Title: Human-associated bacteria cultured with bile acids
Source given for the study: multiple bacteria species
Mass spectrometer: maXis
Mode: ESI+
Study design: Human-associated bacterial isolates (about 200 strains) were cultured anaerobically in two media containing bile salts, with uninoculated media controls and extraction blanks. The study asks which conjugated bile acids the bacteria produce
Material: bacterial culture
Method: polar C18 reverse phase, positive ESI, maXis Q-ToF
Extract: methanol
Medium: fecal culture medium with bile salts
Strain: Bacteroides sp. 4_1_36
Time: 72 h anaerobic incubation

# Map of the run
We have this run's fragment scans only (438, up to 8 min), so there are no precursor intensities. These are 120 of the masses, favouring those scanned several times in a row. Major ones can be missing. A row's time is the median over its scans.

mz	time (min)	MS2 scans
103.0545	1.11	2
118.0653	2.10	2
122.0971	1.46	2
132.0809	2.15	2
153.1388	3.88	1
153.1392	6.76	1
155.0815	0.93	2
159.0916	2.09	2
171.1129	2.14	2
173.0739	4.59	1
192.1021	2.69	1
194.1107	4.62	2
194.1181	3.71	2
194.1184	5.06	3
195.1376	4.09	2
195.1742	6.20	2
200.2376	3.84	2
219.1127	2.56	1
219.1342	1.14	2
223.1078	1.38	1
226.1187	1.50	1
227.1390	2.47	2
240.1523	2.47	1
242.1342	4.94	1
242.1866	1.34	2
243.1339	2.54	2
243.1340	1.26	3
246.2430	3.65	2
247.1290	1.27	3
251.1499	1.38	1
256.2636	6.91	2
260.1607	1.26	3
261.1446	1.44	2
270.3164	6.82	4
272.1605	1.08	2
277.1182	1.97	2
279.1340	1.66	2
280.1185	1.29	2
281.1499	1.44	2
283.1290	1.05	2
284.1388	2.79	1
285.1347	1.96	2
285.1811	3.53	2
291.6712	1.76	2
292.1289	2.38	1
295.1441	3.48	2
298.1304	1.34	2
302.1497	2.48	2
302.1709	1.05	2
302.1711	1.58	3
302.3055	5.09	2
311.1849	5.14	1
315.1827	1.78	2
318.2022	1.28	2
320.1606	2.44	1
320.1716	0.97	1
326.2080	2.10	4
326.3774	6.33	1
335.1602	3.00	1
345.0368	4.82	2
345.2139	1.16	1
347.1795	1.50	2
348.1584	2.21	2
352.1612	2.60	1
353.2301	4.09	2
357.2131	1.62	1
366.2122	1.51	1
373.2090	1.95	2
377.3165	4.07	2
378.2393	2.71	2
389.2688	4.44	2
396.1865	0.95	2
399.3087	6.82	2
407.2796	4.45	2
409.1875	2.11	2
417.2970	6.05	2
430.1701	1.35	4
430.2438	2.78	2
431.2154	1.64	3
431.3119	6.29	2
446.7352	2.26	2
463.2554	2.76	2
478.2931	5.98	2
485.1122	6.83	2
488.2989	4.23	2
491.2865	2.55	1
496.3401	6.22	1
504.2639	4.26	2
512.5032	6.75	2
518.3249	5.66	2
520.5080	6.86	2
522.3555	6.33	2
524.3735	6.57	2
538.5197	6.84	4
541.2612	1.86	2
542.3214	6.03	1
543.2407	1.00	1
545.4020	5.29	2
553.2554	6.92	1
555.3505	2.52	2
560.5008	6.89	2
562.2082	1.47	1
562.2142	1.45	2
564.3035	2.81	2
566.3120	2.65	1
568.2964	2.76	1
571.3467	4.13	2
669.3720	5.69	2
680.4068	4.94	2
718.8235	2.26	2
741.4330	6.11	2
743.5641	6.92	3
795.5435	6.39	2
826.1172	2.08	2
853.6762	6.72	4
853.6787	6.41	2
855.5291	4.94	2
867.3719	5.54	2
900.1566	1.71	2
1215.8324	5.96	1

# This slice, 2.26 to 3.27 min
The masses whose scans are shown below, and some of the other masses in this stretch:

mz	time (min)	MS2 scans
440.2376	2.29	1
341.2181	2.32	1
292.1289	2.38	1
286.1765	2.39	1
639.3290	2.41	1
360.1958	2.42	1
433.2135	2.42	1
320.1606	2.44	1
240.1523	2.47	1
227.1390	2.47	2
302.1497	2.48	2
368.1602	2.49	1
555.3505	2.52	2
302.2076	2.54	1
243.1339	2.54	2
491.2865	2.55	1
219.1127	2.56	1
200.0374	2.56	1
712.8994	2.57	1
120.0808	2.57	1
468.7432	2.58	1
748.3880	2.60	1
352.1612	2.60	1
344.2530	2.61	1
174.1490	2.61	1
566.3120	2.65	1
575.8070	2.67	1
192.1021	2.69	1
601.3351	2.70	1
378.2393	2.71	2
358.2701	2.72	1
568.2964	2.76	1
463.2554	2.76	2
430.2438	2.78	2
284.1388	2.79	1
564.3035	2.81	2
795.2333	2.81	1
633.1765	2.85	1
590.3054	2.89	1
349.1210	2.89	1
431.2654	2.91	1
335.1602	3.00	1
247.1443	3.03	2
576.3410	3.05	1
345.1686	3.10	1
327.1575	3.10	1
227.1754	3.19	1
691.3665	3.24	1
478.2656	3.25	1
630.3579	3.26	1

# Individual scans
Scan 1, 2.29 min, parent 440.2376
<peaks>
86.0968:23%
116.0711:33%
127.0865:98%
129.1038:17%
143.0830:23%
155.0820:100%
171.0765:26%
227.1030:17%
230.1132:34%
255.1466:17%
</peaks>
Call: By mass alone: 171.0765 C7H11N2O3+, 127.0865 C6H11N2O+, 116.0711 C5H10NO2+, 86.0968 C5H12N+. Formula: undetermined. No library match.

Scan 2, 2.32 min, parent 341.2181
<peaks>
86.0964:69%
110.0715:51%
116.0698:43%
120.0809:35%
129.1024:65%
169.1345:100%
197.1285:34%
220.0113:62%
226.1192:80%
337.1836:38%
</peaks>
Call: Likely formula C16H28N4O4 ([M+H]+, ion C16H29N4O4+).
Peak formulas, by exact mass:
86.0964 C5H12N+
110.0715 C5H8N3+
116.0698 C5H10NO2+
120.0809 C8H10N+
129.1024 C6H13N2O+
197.1285 C10H17N2O2+
226.1192 C10H16N3O3+

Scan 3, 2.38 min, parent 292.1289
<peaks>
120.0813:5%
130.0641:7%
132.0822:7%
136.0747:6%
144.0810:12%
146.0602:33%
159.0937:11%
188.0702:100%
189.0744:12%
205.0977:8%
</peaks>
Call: Tentatively NC(CO)C(=O)NC(Cc1c[nH]c2ccccc12)C(=O)O or a related isomer (C14H17N3O4, [M+H]+). Likely class: Carboxylic acids and derivatives.
Peak formulas, by exact mass:
120.0813 C8H10N+
130.0641 C9H8N+
136.0747 C8H10NO+
144.0810 C10H10N+
146.0602 C9H8NO+
188.0702 C11H10NO2+
205.0977 C11H13N2O2+ (C3H5NO2 lost)

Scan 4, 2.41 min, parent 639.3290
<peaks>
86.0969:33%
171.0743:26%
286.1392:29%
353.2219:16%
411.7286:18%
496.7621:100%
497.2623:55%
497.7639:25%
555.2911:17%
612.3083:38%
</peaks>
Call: By mass alone: 86.0969 C5H12N+. Formula: undetermined. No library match.

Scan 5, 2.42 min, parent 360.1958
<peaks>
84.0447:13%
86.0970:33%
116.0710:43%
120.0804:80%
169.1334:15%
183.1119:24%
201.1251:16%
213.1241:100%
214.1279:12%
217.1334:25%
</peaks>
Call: Best ion formula, uncertain: C16H30N3O4S+. This scan alone may not settle the call.
Peak formulas, by exact mass:
84.0447 C4H6NO+
86.0970 C5H12N+
116.0710 C5H10NO2+
120.0804 C8H10N+
169.1334 C9H17N2O+
183.1119 C9H15N2O2+
213.1241 C10H17N2O3+
217.1334 C13H17N2O+

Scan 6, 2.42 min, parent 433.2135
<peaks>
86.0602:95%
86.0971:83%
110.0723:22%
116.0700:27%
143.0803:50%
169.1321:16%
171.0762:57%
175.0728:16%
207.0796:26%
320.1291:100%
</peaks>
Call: By mass alone: 171.0762 C7H11N2O3+, 116.0700 C5H10NO2+, 86.0971 C5H12N+, 86.0602 C4H8NO+. Formula: undetermined. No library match.

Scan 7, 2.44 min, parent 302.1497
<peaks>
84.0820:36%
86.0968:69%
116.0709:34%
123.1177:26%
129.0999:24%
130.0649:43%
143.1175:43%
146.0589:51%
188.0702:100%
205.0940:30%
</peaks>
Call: Likely formula C16H19N3O3 ([M+H]+, ion C16H20N3O3+).

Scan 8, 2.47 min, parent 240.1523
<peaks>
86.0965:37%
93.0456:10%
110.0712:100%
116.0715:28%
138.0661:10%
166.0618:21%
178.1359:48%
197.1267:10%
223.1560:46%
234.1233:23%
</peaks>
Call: By mass alone: 110.0712 C5H8N3+, 86.0965 C5H12N+. Formula: undetermined. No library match.

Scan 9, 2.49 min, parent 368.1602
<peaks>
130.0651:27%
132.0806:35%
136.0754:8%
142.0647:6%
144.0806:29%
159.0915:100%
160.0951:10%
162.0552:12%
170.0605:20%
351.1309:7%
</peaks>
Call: Tentatively Tryptophyltyrosine, NC(Cc1c[nH]c2ccccc12)C(=O)NC(Cc1ccc(O)cc1)C(=O)O or a related isomer (C20H21N3O4, [M+H]+). Likely class: Carboxylic acids and derivatives.
Peak formulas, by exact mass:
130.0651 C9H8N+
132.0806 C9H10N+
136.0754 C8H10NO+
142.0647 C10H8N+
144.0806 C10H10N+
159.0915 C10H11N2+
162.0552 C9H8NO2+
170.0605 C11H8NO+

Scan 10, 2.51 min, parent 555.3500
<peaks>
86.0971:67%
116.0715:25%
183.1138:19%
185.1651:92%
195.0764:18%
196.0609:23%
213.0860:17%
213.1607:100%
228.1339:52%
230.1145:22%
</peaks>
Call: Likely formula C26H46N6O7 ([M+H]+, ion C26H47N6O7+). Likely class: Polypeptides.
Peak formulas, by exact mass:
86.0971 C5H12N+
185.1651 C10H21N2O+
195.0764 C9H11N2O3+
213.0860 C9H13N2O4+
228.1339 C10H18N3O3+

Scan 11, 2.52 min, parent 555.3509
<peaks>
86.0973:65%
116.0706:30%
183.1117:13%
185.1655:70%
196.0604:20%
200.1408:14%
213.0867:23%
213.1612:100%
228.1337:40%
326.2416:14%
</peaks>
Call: Likely formula C26H46N6O7 ([M+H]+, ion C26H47N6O7+). Likely class: Polypeptides.
Peak formulas, by exact mass:
86.0973 C5H12N+
116.0706 C5H10NO2+
183.1117 C9H15N2O2+
185.1655 C10H21N2O+
196.0604 C9H10NO4+
213.0867 C9H13N2O4+
228.1337 C10H18N3O3+
326.2416 C15H30N6O2+•

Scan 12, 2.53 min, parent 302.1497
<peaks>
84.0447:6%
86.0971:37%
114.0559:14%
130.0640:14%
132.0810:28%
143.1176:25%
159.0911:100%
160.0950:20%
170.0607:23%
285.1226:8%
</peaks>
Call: Likely trp-pro, NC(Cc1c[nH]c2ccccc12)C(=O)N1CCCC1C(=O)O or a close isomer (C16H19N3O3, [M+H]+). Likely class: Carboxylic acids and derivatives.
Peak formulas, by exact mass:
84.0447 C4H6NO+
86.0971 C5H12N+
130.0640 C9H8N+
132.0810 C9H10N+
143.1176 C7H15N2O+
159.0911 C10H11N2+
170.0607 C11H8NO+
285.1226 C16H17N2O3+ (NH3 lost)

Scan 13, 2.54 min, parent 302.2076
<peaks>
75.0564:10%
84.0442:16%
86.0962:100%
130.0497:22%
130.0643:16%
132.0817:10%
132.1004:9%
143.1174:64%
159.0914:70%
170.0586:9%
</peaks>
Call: Likely formula C14H27N3O4 ([M+H]+, ion C14H28N3O4+). Likely class: Carboxylic acids and derivatives.
Peak formulas, by exact mass:
84.0442 C4H6NO+
86.0962 C5H12N+
130.0497 C5H8NO3+
130.0643 C9H8N+
143.1174 C7H15N2O+
159.0914 C10H11N2+

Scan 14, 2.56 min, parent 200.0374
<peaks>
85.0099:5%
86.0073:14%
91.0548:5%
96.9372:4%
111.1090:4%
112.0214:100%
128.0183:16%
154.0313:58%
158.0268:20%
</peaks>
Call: Likely formula C8H9NO3S ([M+H]+, ion C8H10NO3S+). Likely class: Carboxylic acids and derivatives.
Peak formulas, by exact mass:
85.0099 C4H5S+
91.0548 C7H7+
112.0214 C5H6NS+ (C3H4O3 lost)
154.0313 C7H8NOS+ (CH2O2 lost)
158.0268 C6H8NO2S+ (C2H2O lost)

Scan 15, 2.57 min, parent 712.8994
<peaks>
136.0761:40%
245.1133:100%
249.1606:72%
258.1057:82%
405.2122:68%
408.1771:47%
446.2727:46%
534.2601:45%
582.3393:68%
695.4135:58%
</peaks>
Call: By mass alone: 136.0761 C8H10NO+. Formula: undetermined. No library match.

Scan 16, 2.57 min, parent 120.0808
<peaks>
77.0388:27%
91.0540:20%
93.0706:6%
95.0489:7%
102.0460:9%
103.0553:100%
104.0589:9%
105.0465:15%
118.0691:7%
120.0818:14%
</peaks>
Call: Composition C8H10N+; not identified further. This scan alone may not settle the call.

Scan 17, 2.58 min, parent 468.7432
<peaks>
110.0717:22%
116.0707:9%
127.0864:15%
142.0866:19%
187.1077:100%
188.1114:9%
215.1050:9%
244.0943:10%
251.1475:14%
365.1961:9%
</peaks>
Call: By mass alone: 142.0866 C7H12NO2+, 127.0864 C6H11N2O+, 116.0707 C5H10NO2+. Formula: undetermined. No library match.

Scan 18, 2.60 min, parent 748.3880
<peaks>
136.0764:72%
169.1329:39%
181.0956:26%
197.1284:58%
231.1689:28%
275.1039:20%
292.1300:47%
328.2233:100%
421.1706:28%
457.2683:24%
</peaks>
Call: Tentatively CC(C)CC(NC(=O)C(NC(=O)C1CCCN1C(=O)C(CCC(=O)O)NC(=O)C(CCC(N)=O)NC(=O)C(N)Cc1ccc(O)cc1)C(C)C)C(=O)O or a related isomer (C35H53N7O11, [M+H]+). Likely class: Carboxylic acids and derivatives.
Structure candidates for C35H53N7O11 [M+H]+, most likely first:
CC(C)CC(NC(=O)C(NC(=O)C1CCCN1C(=O)C(CCC(=O)O)NC(=O)C(CCC(N)=O)NC(=O)C(N)Cc1ccc(O)cc1)C(C)C)C(=O)O 0.37
other 0.63
Peak formulas, by exact mass:
136.0764 C8H10NO+
169.1329 C9H17N2O+
181.0956 C7H11N5O+•
197.1284 C10H17N2O2+
275.1039 C15H11N6+
457.2683 C26H37N2O5+

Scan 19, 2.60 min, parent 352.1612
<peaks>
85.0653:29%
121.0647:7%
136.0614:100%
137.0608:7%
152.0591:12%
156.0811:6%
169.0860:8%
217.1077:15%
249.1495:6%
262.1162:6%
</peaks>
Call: Likely formula C15H21N5O5 ([M+H]+, ion C15H22N5O5+).
Structure candidates for C15H21N5O5 [M+H]+, most likely first:
CCCCC(=O)OC1C(O)C(CO)OC1n1cnc2c(N)ncnc21 0.14
CCCCC(=O)OCC1OC(n2cnc3c(N)ncnc32)C(O)C1O 0.11
CC(C)CC(=O)OCC1OC(n2cnc3c(N)ncnc32)C(O)C1O 0.05
other 0.70
Peak formulas, by exact mass:
85.0653 C5H9O+
121.0647 C8H9O+
136.0614 C5H6N5+
156.0811 C11H10N+
169.0860 C9H13O3+

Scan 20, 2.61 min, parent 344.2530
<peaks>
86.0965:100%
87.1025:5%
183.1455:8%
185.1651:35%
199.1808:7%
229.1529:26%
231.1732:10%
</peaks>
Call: Best ion formula, uncertain: C17H34N3O4+. This scan alone may not settle the call.
Peak formulas, by exact mass:
86.0965 C5H12N+
185.1651 C10H21N2O+
199.1808 C11H23N2O+
231.1732 C16H23O+

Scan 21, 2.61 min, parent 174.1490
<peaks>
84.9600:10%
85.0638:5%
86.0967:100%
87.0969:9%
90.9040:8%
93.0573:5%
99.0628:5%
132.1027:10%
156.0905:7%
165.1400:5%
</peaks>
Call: Likely formula C9H19NO2 ([M+H]+, ion C9H20NO2+). This scan alone may not settle the call.
Peak formulas, by exact mass:
85.0638 C5H9O+ (C4H11NO lost)
86.0967 C5H12N+ (C4H8O2 lost)
132.1027 C6H14NO2+ (C3H6 lost)

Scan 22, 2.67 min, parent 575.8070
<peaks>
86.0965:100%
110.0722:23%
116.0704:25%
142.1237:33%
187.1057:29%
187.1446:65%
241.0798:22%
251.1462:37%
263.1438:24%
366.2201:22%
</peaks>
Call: By mass alone: 116.0704 C5H10NO2+, 86.0965 C5H12N+. Formula: undetermined. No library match.

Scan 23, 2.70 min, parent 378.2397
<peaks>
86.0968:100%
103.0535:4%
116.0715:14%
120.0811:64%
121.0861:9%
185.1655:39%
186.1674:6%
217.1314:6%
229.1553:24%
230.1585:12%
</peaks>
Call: Likely formula C20H31N3O4 ([M+H]+, ion C20H32N3O4+). This scan alone may not settle the call.
Structure candidates for C20H31N3O4 [M+H]+, most likely first:
Leu-Phe-Val, CC(C)CC(N)C(=O)NC(Cc1ccccc1)C(=O)NC(C(=O)O)C(C)C 0.13
Leu-Val-Phe, CC(C)CC(N)C(=O)NC(C(=O)NC(Cc1ccccc1)C(=O)O)C(C)C 0.12
Ile-Phe-Val, CCC(C)C(N)C(=O)NC(Cc1ccccc1)C(=O)NC(C(=O)O)C(C)C 0.04
Phe-Leu-Val, CC(C)CC(NC(=O)C(N)Cc1ccccc1)C(=O)NC(C(=O)O)C(C)C 0.03
other 0.68
Peak formulas, by exact mass:
86.0968 C5H12N+
103.0535 C8H7+
120.0811 C8H10N+
185.1655 C10H21N2O+
229.1553 C11H21N2O3+

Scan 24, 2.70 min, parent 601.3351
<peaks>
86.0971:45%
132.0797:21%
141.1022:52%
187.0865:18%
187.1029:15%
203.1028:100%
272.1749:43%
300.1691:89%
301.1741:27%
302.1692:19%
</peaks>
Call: Best ion formula, uncertain: C30H45N6O7+.
Peak formulas, by exact mass:
86.0971 C5H12N+
132.0797 C9H10N+
141.1022 C7H13N2O+
187.0865 C11H11N2O+
272.1749 C16H22N3O+

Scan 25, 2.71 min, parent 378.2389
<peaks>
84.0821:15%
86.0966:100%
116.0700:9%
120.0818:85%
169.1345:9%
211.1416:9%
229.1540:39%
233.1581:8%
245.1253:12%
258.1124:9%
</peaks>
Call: Likely formula C20H31N3O4 ([M+H]+, ion C20H32N3O4+).
Structure candidates for C20H31N3O4 [M+H]+, most likely first:
Leu-Val-Phe, CC(C)CC(N)C(=O)NC(C(=O)NC(Cc1ccccc1)C(=O)O)C(C)C 0.13
Leu-Phe-Val, CC(C)CC(N)C(=O)NC(Cc1ccccc1)C(=O)NC(C(=O)O)C(C)C 0.06
Phe-Leu-Val, CC(C)CC(NC(=O)C(N)Cc1ccccc1)C(=O)NC(C(=O)O)C(C)C 0.04
Phe-Val-Ile, CCC(C)C(NC(=O)C(NC(=O)C(N)Cc1ccccc1)C(C)C)C(=O)O 0.04
other 0.73
Peak formulas, by exact mass:
86.0966 C5H12N+
116.0700 C5H10NO2+
229.1540 C11H21N2O3+

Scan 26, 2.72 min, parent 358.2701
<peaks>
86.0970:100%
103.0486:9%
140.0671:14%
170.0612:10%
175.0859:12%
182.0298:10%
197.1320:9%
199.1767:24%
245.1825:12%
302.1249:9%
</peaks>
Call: Likely formula C18H35N3O4 ([M+H]+, ion C18H36N3O4+).
Peak formulas, by exact mass:
86.0970 C5H12N+
175.0859 C10H11N2O+
197.1320 C15H17+

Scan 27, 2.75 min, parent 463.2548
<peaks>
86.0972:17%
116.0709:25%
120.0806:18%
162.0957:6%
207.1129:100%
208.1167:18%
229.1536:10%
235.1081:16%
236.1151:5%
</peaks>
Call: Likely formula C23H34N4O6 ([M+H]+, ion C23H35N4O6+). Likely class: Polypeptides.
Structure candidates for C23H34N4O6 [M+H]+, most likely first:
CCC(C)C(NC(=O)C(Cc1ccccc1)NC(=O)C(N)CO)C(=O)N1CCCC1C(=O)O (in silico) 0.07
CC(C)CC(NC(=O)C(Cc1ccccc1)NC(=O)C(N)CO)C(=O)N1CCCC1C(=O)O (in silico) 0.07
other 0.86
Peak formulas, by exact mass:
86.0972 C5H12N+
116.0709 C5H10NO2+
120.0806 C8H10N+
207.1129 C11H15N2O2+
229.1536 C11H21N2O3+
235.1081 C12H15N2O3+

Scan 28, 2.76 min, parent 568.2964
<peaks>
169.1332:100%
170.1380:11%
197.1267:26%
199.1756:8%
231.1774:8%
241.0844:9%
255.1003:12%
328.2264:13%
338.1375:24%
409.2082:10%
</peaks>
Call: Best ion formula, uncertain: C26H42N5O9+. This scan alone may not settle the call.
Peak formulas, by exact mass:
169.1332 C9H17N2O+
197.1267 C8H15N5O+•
255.1003 C16H15O3+
328.2264 C21H30NO2+
409.2082 C19H29N4O6+

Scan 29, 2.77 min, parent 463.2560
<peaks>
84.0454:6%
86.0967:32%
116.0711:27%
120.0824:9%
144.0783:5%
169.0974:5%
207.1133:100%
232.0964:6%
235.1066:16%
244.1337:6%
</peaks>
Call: Best ion formula, uncertain: C23H35N4O6+.
Peak formulas, by exact mass:
86.0967 C5H12N+
116.0711 C5H10NO2+
169.0974 C8H13N2O2+
207.1133 C11H15N2O2+
232.0964 C13H14NO3+
235.1066 C12H15N2O3+
244.1337 C15H18NO2+

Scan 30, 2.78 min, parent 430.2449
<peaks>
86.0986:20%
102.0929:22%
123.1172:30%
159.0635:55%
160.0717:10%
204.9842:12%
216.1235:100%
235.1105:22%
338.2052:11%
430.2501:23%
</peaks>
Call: Best ion formula, uncertain: C21H36NO8+. This scan alone may not settle the call.
Peak formulas, by exact mass:
123.1172 C9H15+
204.9842 C5H3NO8+•
216.1235 C10H18NO4+
235.1105 C17H15O+

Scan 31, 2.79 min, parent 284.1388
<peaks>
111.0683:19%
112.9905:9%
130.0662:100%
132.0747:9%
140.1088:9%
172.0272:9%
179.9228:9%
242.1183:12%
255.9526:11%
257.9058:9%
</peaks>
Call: Best ion formula, uncertain: C16H18N3O2+.

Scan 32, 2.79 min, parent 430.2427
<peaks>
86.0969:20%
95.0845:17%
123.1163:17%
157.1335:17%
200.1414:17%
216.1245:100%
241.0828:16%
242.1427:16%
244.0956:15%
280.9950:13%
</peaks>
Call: Best ion formula, uncertain: C21H36NO8+. This scan alone may not settle the call.

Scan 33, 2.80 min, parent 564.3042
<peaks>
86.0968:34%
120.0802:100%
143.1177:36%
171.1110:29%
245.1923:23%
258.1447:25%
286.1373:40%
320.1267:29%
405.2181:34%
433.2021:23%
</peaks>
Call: Best ion formula, uncertain: C27H42N5O8+. This scan alone may not settle the call.
Peak formulas, by exact mass:
86.0968 C5H12N+
120.0802 C8H10N+
143.1177 C7H15N2O+
258.1447 C11H20N3O4+
405.2181 C25H29N2O3+

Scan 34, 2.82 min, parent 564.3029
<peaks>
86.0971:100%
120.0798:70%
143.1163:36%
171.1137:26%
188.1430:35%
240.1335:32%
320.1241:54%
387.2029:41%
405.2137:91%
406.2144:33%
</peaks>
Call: Best ion formula, uncertain: C27H42N5O8+.
Peak formulas, by exact mass:
86.0971 C5H12N+
120.0798 C8H10N+
188.1430 C13H18N+
240.1335 C11H18N3O3+
320.1241 C15H18N3O5+
387.2029 C20H27N4O4+
405.2137 C20H29N4O5+

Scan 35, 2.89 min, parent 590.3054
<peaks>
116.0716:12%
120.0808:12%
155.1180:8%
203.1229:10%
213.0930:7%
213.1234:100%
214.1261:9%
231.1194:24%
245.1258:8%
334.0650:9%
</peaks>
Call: By mass alone: 155.1180 C8H15N2O+, 120.0808 C8H10N+. Formula: undetermined. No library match.

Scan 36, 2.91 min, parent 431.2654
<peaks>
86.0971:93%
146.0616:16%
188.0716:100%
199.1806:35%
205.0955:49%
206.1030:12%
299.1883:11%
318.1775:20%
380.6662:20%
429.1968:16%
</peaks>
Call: Composition C23H35N4O4+; not identified further.

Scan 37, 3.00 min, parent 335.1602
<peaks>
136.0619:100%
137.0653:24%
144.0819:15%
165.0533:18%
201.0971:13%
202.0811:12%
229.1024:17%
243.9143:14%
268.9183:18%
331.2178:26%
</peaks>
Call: Formula: undetermined. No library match.

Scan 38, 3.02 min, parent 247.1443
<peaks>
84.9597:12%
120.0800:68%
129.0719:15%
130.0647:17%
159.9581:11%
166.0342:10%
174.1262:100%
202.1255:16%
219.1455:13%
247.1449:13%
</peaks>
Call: Best ion formula, uncertain: C14H19N2O2+.

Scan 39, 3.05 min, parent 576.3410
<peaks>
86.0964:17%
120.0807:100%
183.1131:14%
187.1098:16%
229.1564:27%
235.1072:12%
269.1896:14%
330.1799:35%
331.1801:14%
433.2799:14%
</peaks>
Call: Best ion formula, uncertain: C29H46N5O7+. This scan alone may not settle the call.
Peak formulas, by exact mass:
86.0964 C5H12N+
120.0807 C8H10N+
183.1131 C9H15N2O2+
187.1098 C11H13N3+•
229.1564 C14H19N3+•
235.1072 C12H15N2O3+
269.1896 C19H25O+
330.1799 C18H24N3O3+
433.2799 C23H37N4O4+

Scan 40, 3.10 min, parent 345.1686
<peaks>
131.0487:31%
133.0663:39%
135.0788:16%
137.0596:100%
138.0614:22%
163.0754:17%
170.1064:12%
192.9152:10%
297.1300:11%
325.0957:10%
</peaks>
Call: Best ion formula, uncertain: C20H25O5+.
Structure candidates, most likely first:
Secoisolariciresinol, COc1cc(CC(CO)C(CO)Cc2ccc(O)c(OC)c2)ccc1O as [M+H-H2O]+ 0.20
3,4-Divanillyltetrahydrofuran, COc1cc(CC2COCC2Cc2ccc(O)c(OC)c2)ccc1O as [M+H]+ 0.06
other 0.74
Peak formulas, by exact mass:
131.0487 C9H7O+
137.0596 C8H9O2+
163.0754 C10H11O2+

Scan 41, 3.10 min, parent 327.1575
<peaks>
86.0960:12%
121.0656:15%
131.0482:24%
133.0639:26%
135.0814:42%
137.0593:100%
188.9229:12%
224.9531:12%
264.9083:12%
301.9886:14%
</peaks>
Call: By mass alone: 86.0960 C5H12N+. Formula: undetermined. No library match.

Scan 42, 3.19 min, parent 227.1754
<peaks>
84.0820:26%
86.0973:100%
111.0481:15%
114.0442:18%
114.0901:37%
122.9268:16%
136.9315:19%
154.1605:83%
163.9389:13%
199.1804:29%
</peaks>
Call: Composition C12H23N2O2+; not identified further.

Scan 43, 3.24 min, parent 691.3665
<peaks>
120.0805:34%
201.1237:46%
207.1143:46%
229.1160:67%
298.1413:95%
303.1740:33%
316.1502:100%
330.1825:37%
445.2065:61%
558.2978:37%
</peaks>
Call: Likely formula C33H50N6O10 ([M+H]+, ion C33H51N6O10+). Likely class: Polypeptides. This scan alone may not settle the call.
Peak formulas, by exact mass:
120.0805 C8H10N+
201.1237 C9H17N2O3+
229.1160 C8H15N5O3+•
303.1740 C22H23O+
316.1502 C13H22N3O6+
558.2978 C24H42N6O9+•

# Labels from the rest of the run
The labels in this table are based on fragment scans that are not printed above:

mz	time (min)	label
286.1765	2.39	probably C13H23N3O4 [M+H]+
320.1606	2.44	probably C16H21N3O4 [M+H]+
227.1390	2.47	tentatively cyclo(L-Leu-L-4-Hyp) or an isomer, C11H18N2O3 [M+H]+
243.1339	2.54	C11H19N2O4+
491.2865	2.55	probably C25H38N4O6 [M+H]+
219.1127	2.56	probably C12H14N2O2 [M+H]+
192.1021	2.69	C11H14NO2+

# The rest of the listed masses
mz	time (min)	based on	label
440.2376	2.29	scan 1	unknown
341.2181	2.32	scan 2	probably C16H28N4O4 [M+H]+
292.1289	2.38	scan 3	tentatively NC(CO)C(=O)NC(Cc1c[nH]c2ccccc12)C(=O)O or an isomer, C14H17N3O4 [M+H]+
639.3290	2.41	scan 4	unknown
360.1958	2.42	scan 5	tentatively C16H30N3O4S+
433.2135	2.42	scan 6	unknown
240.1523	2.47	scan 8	unknown
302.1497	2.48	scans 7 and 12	likely trp-pro or an isomer, C16H19N3O3 [M+H]+
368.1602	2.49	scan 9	tentatively Tryptophyltyrosine or an isomer, C20H21N3O4 [M+H]+
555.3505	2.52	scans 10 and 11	probably C26H46N6O7 [M+H]+
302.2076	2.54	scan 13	probably C14H27N3O4 [M+H]+
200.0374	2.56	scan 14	probably C8H9NO3S [M+H]+
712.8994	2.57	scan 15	unknown
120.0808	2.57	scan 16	probably C8H10N+
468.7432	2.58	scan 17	unknown
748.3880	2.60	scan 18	tentatively CC(C)CC(NC(=O)C(NC(=O)C1CCCN1C(=O)C(CCC(=O)O)NC(=O)C(CCC(N)=O)NC(=O)C(N)Cc1ccc(O)cc1)C(C)C)C(=O)O or an isomer, C35H53N7O11 [M+H]+
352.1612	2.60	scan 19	probably C15H21N5O5 [M+H]+
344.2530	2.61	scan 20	tentatively C17H34N3O4+
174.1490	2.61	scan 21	probably C9H19NO2 [M+H]+
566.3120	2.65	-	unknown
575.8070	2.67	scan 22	unknown
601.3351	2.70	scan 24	tentatively C30H45N6O7+
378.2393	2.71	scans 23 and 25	probably C20H31N3O4 [M+H]+
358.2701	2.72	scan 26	probably C18H35N3O4 [M+H]+
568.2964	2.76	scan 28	tentatively C26H42N5O9+
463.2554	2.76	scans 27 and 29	probably C23H34N4O6 [M+H]+
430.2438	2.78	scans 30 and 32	tentatively C21H36NO8+
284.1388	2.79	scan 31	tentatively C16H18N3O2+
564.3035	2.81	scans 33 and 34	tentatively C27H42N5O8+
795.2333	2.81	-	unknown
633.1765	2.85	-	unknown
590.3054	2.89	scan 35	unknown
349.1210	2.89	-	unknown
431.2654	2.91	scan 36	probably C23H35N4O4+
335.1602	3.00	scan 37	unknown
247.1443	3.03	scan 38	tentatively C14H19N2O2+
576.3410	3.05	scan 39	tentatively C29H46N5O7+
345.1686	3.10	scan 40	tentatively C20H25O5+
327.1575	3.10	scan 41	unknown
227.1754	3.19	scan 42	probably C12H23N2O2+
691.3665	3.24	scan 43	probably C33H50N6O10 [M+H]+
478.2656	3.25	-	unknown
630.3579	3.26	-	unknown